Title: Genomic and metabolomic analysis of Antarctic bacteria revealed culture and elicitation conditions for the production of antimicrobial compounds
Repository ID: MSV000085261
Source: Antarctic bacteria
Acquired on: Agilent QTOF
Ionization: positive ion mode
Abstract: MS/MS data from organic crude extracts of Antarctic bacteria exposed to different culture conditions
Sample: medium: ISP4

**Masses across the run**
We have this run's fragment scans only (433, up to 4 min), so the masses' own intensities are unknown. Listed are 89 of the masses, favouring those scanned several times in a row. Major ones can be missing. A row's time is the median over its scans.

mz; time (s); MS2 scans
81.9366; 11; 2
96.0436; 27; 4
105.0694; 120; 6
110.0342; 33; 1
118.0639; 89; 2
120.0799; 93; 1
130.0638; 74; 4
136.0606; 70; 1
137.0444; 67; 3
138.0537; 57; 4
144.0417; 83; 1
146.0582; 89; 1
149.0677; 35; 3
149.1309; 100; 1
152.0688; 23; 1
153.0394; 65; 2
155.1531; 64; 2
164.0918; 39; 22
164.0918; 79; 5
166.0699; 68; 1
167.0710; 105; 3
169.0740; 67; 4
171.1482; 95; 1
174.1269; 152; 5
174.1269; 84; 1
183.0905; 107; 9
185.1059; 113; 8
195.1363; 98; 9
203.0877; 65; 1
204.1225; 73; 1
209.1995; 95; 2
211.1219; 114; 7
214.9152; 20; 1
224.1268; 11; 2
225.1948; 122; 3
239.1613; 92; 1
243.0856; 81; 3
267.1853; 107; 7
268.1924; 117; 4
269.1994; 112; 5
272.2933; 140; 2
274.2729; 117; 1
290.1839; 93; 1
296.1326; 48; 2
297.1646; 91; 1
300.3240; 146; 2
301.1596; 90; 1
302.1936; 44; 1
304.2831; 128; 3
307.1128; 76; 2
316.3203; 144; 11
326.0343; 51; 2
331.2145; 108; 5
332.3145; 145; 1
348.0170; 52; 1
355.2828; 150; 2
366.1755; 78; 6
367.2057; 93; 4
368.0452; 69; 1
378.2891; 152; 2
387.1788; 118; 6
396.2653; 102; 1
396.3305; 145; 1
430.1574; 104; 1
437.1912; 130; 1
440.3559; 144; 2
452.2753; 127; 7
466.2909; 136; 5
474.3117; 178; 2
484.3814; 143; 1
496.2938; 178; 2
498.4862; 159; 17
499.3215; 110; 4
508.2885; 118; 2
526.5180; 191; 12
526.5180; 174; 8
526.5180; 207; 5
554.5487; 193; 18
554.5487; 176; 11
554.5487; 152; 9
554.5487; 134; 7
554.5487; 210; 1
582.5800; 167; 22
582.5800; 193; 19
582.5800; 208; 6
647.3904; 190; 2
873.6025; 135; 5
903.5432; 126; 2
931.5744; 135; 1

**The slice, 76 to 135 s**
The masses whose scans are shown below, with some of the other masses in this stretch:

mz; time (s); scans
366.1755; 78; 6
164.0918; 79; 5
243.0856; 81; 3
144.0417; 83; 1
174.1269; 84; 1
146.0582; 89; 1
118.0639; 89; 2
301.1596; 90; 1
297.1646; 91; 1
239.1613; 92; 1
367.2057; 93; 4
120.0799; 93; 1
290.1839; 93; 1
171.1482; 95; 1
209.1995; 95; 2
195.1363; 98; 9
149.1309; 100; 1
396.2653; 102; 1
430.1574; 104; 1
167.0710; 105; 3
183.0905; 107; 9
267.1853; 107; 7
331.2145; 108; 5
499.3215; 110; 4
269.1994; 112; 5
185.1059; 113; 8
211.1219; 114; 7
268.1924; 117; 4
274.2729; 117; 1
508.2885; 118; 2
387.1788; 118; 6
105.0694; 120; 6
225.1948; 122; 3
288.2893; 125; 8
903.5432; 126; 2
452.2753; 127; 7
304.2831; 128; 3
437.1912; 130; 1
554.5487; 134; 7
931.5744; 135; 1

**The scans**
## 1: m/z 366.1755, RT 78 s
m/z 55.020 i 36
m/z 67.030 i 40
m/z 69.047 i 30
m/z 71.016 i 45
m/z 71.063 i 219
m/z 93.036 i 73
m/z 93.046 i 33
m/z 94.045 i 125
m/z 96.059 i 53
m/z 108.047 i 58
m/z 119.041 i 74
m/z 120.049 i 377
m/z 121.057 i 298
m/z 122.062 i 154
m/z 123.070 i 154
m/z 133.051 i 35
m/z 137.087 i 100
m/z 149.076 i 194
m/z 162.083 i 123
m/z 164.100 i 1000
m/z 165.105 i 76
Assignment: Ion formula probably C16H24N5O5+. This scan alone may not settle the call. Some main peaks are unassigned, so the spectrum may be mixed.

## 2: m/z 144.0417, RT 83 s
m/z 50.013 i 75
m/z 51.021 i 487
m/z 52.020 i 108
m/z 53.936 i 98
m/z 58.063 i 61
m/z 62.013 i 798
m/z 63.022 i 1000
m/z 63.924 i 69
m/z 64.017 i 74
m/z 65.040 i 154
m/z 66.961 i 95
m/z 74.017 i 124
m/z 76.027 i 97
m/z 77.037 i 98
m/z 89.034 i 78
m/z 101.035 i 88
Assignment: Ion C7H7NNaO+, likely [M+Na]+ of C7H7NO; structure open. Another ion of the same compound would help confirm this.
Assigned peaks:
52.020 C3H2N+
63.022 C5H3+
65.040 C5H5+

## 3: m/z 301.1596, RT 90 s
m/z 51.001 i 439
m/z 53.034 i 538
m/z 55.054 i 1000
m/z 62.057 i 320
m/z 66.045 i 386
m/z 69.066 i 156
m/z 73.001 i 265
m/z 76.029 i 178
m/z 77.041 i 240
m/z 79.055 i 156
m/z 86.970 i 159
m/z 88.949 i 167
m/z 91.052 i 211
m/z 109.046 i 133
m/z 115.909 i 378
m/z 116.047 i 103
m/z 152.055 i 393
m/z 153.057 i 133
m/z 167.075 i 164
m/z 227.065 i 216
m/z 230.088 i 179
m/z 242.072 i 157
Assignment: Fragments with one fitting formula: 79.055 C6H7+, 55.054 C4H7+.

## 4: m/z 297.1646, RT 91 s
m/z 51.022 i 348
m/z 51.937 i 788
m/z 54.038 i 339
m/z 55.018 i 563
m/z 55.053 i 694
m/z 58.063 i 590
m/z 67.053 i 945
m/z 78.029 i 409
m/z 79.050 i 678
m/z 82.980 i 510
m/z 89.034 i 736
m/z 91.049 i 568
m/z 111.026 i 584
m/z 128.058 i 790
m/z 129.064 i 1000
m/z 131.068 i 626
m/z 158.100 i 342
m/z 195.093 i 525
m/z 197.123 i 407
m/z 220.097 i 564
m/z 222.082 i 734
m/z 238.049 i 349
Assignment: Fragments with one fitting formula: 55.053 C4H7+, 55.018 C3H3O+.

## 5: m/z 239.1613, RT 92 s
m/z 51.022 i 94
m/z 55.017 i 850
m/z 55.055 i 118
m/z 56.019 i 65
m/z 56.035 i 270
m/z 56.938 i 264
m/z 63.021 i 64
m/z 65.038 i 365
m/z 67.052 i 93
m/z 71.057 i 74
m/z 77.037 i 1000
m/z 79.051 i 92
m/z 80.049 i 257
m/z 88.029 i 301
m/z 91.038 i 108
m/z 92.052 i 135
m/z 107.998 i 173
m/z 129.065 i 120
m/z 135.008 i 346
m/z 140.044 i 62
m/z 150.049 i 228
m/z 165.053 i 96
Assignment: Ion formula probably C12H24NaO3+. Another ion of the same compound would help confirm this.
Assigned peaks:
55.055 C4H7+
65.038 C5H5+
91.038 C3H7O3+

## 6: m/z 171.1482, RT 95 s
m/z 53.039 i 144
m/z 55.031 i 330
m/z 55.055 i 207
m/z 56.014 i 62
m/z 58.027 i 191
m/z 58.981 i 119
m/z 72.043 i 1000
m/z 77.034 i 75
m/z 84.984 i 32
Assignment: Ion C9H19N2O+, likely [M+H]+ of C9H18N2O; structure open.
Possible structures for C9H18N2O [M+H]+ (probability):
3-Cyclohexyl-1,1-dimethylurea, CN(C)C(=O)NC1CCCCC1: 14%
something else: 86%
Assigned peaks:
53.039 C4H5+
55.055 C4H7+
56.014 C2H2NO+
58.027 C2H4NO+
72.043 C3H6NO+

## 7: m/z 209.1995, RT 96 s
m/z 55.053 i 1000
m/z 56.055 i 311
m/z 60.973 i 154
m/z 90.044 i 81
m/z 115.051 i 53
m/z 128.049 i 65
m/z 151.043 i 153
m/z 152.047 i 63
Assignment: Ion C13H25N2+, likely [M+H]+ of C13H24N2; structure open. This scan alone may not settle the call.
Assigned peaks:
55.053 C4H7+

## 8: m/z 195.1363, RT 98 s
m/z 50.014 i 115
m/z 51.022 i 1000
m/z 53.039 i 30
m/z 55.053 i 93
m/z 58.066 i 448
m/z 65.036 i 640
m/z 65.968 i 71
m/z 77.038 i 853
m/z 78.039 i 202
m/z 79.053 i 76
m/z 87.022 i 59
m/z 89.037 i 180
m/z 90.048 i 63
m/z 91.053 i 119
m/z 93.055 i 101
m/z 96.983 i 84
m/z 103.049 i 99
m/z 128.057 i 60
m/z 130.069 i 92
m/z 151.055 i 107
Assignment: Ion C12H19O2+, likely [M+H]+ of C12H18O2; structure open.
Assigned peaks:
51.022 C4H3+
55.053 C4H7+
77.038 C6H5+
79.053 C6H7+
89.037 C7H5+
91.053 C7H7+

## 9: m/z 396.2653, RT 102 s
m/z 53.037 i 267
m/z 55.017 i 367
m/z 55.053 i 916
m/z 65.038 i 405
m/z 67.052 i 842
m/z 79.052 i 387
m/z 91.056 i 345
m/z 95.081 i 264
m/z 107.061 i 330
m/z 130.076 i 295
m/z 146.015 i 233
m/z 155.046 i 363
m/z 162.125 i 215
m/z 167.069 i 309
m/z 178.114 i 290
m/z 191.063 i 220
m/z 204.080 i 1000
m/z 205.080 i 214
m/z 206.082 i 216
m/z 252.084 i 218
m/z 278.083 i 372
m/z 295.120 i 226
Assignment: Ion formula probably C23H39ClNO2+.

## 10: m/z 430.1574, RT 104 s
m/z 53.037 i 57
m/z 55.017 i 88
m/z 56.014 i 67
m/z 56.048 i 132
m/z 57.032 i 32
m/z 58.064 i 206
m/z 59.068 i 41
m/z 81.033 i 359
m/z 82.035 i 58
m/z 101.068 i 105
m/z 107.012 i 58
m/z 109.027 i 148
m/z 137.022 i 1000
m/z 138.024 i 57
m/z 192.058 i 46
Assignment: Fragments with one fitting formula: 58.064 C3H8N+, 56.048 C3H6N+, 56.014 C2H2NO+, 55.017 C3H3O+.

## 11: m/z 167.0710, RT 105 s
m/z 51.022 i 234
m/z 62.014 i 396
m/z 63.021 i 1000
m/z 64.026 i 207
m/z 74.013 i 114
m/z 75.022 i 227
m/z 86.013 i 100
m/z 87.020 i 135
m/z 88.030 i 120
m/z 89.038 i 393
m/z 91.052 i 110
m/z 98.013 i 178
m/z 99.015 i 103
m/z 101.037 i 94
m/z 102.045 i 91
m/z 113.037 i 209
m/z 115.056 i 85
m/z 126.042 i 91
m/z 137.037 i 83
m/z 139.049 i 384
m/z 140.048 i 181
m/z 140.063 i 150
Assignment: Ranked ion formulas (unconfirmed): C9H11O3+ 0.33.

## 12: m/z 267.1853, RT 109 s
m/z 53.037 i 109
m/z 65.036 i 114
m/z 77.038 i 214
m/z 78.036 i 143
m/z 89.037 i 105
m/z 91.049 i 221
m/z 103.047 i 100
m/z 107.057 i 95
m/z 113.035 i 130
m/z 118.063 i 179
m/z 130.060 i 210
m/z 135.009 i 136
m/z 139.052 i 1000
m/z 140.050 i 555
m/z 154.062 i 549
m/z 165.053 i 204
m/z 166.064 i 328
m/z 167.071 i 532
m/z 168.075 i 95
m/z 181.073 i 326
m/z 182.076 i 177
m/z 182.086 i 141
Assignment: Reads as calcium adduct ion (CaC14H29NO+).

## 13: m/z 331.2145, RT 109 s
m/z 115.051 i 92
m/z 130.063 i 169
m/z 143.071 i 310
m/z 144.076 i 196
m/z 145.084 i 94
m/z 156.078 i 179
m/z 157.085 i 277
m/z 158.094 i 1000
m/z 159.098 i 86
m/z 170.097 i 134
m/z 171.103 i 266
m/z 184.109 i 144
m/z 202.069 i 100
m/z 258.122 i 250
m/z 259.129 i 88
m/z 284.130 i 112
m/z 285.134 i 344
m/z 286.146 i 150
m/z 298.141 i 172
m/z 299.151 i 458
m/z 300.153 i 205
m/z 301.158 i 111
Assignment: Ion formula probably C23H27N2+. This scan alone may not settle the call. Some main peaks are unassigned, so the spectrum may be mixed.

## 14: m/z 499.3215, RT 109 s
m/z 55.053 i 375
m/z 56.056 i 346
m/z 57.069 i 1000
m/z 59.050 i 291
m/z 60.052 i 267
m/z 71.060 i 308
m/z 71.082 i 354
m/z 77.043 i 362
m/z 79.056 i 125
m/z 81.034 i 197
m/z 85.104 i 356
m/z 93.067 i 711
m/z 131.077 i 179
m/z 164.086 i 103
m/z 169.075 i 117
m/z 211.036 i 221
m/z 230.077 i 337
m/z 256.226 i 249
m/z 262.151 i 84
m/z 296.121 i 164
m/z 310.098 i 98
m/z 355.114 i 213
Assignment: Fragments with one fitting formula: 81.034 C5H5O+, 71.060 C3H7N2+, 59.050 C3H7O+, 57.069 C4H9+, 55.053 C4H7+.

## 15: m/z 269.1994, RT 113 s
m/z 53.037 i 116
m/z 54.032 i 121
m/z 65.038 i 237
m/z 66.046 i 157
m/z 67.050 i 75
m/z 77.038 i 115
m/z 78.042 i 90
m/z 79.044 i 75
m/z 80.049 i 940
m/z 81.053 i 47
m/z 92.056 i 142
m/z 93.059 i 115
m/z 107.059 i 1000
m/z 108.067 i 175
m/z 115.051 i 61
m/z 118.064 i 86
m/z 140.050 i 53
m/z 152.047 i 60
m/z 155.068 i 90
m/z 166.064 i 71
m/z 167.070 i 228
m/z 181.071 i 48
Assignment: Likely 6PPD, CC(C)CC(C)Nc1ccc(Nc2ccccc2)cc1 (C18H24N2, [M+H]+).
Possible structures for C18H24N2 [M+H]+ (probability):
6PPD, CC(C)CC(C)Nc1ccc(Nc2ccccc2)cc1: 86%
4-N-hexan-2-yl-1-N-phenylbenzene-1,4-diamine, CCCCC(C)Nc1ccc(Nc2ccccc2)cc1: 4%
something else: 10%
Assigned peaks:
53.037 C4H5+
65.038 C5H5+
77.038 C6H5+ phenyl
80.049 C5H6N+
107.059 C6H7N2+
118.064 C8H8N+
140.050 C10H6N+

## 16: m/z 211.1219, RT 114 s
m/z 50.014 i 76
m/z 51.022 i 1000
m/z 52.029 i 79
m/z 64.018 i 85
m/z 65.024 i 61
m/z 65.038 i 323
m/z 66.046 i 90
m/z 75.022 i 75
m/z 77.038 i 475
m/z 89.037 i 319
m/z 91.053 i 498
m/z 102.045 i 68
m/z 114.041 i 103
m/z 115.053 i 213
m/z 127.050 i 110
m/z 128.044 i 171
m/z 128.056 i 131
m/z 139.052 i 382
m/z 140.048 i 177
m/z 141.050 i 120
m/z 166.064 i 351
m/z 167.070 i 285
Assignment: Ion C14H15N2+, likely [M+H]+ of C14H14N2; structure open.
Possible structures for C14H14N2 [M+H]+ (probability):
N,N-diphenylaziridin-1-amine, c1ccc(N(c2ccccc2)N2CC2)cc1: 7%
2-ethenyl-1,1-diphenylhydrazine, C=CNN(c1ccccc1)c1ccccc1: 5%
something else: 88%
Assigned peaks:
51.022 C4H3+
64.018 C4H2N+
65.038 C5H5+
77.038 C6H5+
89.037 C7H5+
91.053 C7H7+
115.053 C9H7+
140.048 C10H6N+
166.064 C12H8N+

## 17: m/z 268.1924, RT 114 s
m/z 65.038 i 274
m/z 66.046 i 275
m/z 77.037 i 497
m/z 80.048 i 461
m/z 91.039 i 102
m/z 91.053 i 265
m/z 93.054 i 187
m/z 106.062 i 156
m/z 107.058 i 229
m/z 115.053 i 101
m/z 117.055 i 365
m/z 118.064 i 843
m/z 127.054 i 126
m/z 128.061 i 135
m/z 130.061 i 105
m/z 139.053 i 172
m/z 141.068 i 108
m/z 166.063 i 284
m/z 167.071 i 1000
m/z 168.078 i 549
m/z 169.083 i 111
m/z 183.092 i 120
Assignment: Fragments with one fitting formula: 93.054 C3H9O3+. Ranked ion formulas (unconfirmed): C15H26NO3+ 0.38.

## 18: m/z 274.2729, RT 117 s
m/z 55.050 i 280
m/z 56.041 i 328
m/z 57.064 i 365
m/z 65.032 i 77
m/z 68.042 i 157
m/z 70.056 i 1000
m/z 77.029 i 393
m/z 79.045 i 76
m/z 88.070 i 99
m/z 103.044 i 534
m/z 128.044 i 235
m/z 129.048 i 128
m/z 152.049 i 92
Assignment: Composition C16H36NO2+; not identified further. This scan alone may not settle the call. Some main peaks are unassigned, so the spectrum may be mixed.

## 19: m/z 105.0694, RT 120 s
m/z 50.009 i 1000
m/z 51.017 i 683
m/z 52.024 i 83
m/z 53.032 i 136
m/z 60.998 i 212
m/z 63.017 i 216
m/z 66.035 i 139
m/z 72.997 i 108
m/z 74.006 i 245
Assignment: Composition C8H9+; not identified further. Some main peaks are unassigned, so the spectrum may be mixed.

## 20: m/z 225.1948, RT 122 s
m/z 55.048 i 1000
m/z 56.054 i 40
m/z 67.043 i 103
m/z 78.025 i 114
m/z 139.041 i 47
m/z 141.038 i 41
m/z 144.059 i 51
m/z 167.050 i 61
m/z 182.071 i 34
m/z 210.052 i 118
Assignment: Composition C13H25N2O+; not identified further. This scan alone may not settle the call. Some main peaks are unassigned, so the spectrum may be mixed.

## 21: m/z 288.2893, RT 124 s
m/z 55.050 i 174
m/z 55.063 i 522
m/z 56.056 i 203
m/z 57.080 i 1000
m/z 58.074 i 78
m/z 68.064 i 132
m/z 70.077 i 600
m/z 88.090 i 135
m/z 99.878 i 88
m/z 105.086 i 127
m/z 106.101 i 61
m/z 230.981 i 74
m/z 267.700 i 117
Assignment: Ion formula probably C17H38NO2+. This scan alone may not settle the call. Some main peaks are unassigned, so the spectrum may be mixed.

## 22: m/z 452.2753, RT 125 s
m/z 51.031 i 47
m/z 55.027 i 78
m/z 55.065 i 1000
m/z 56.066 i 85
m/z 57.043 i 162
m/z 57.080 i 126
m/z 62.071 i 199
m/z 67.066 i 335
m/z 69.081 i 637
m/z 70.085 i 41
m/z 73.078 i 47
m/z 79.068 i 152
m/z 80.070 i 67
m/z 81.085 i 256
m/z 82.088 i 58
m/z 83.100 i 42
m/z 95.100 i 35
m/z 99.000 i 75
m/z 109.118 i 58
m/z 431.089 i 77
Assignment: Ion formula probably C21H43NO7P+. This scan alone may not settle the call. Some main peaks are unassigned, so the spectrum may be mixed.

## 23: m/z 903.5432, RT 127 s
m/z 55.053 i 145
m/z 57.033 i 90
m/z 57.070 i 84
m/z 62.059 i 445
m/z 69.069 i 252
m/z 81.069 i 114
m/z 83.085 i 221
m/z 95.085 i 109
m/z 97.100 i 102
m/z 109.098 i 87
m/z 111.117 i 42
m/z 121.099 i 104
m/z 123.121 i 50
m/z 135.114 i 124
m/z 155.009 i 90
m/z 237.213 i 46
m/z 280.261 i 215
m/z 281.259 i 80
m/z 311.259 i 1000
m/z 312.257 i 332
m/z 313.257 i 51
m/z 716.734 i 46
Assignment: Tentatively the lipid LPE 16:1 (C21H42NO7P, [2M+H]+). Another ion of the same compound would help confirm this.
Assigned peaks:
55.053 C4H7+
57.033 C3H5O+
57.070 C4H9+
62.059 C2H8NO+
69.069 C5H9+
81.069 C6H9+
83.085 C6H11+
95.085 C7H11+
97.100 C7H13+
111.117 C8H15+
121.099 C9H13+
135.114 C5H15N2O2+
280.261 C18H34NO+
281.259 C17H33N2O+

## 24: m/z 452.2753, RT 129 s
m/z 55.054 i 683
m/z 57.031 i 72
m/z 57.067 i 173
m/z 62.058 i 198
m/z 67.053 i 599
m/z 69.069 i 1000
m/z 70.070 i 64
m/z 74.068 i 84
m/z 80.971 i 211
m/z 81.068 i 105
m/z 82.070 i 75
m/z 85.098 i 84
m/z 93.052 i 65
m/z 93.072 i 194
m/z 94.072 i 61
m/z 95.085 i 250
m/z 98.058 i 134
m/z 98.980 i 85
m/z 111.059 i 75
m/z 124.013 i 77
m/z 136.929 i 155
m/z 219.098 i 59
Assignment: Fragments with one fitting formula: 69.069 C5H9+, 62.058 C2H8NO+, 55.054 C4H7+.

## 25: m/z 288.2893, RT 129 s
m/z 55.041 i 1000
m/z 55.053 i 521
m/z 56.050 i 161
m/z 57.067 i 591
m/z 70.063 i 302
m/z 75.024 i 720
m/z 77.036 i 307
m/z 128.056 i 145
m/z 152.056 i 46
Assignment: Composition C17H38NO2+; not identified further. This scan alone may not settle the call.
Possible structures for C17H34O2 [M+NH4]+ (probability):
FA 17:0, CCCCCCCCCCCCCCCCC(=O)O: 27%
Methyl hexadecanoate, CCCCCCCCCCCCCCCC(=O)OC: 12%
Isopropyl myristate, CCCCCCCCCCCCCC(=O)OC(C)C: 8%
octyl 7-methyloctanoate, CCCCCCCCOC(=O)CCCCCC(C)C: 3%
Ethyl pentadecanoate, CCCCCCCCCCCCCCC(=O)OCC: 3%
something else: 47%
Assigned peaks:
55.053 C4H7+
56.050 C3H6N+
70.063 C4H8N+

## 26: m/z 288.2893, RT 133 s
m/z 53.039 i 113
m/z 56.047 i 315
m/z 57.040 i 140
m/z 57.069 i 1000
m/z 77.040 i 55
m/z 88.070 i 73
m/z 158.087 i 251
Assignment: Ion formula probably C17H38NO2+.
Possible structures for C17H34O2 [M+NH4]+ (probability):
undecyl hexanoate, CCCCCCCCCCCOC(=O)CCCCC: 13%
decyl heptanoate, CCCCCCCCCCOC(=O)CCCCCC: 7%
2-ethylhexyl 7-methyloctanoate, CCCCC(CC)COC(=O)CCCCCC(C)C: 5%
something else: 75%
Assigned peaks:
53.039 C4H5+
57.069 C4H9+

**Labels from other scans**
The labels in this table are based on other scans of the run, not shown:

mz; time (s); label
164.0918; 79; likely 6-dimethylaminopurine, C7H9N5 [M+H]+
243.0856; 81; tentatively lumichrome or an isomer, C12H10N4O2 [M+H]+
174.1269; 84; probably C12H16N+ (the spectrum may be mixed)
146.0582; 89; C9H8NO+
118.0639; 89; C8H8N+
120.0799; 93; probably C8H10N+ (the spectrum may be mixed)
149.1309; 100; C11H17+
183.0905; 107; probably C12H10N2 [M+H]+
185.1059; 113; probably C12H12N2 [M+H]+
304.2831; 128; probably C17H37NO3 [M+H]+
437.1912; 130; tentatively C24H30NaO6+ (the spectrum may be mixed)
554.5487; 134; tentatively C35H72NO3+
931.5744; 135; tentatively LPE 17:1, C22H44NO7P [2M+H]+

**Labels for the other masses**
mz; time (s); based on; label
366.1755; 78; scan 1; tentatively C16H24N5O5+ (the spectrum may be mixed)
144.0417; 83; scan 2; probably C7H7NO [M+Na]+
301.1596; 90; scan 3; not assigned
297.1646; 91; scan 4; not assigned
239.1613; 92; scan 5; tentatively C12H24NaO3+
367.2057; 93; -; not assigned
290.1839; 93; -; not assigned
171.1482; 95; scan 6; probably C9H18N2O [M+H]+
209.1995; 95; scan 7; probably C13H24N2 [M+H]+
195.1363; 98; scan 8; probably C12H18O2 [M+H]+
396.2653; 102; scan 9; tentatively C23H39ClNO2+
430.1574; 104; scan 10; not assigned
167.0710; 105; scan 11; not assigned
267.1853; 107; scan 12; probably a calcium adduct ion
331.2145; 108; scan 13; tentatively C23H27N2+ (the spectrum may be mixed)
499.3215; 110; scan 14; not assigned
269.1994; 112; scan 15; likely 6PPD, C18H24N2 [M+H]+, usually a lab contaminant
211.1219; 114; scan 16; probably C14H14N2 [M+H]+
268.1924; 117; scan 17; not assigned
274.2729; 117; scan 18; probably C16H36NO2+ (the spectrum may be mixed)
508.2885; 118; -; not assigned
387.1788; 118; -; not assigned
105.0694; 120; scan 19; probably C8H9+ (the spectrum may be mixed)
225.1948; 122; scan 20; probably C13H25N2O+ (the spectrum may be mixed)
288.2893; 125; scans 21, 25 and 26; tentatively C17H38NO2+ (the spectrum may be mixed)
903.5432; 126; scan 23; tentatively LPE 16:1, C21H42NO7P [2M+H]+
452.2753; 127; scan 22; tentatively C21H43NO7P+ (the spectrum may be mixed)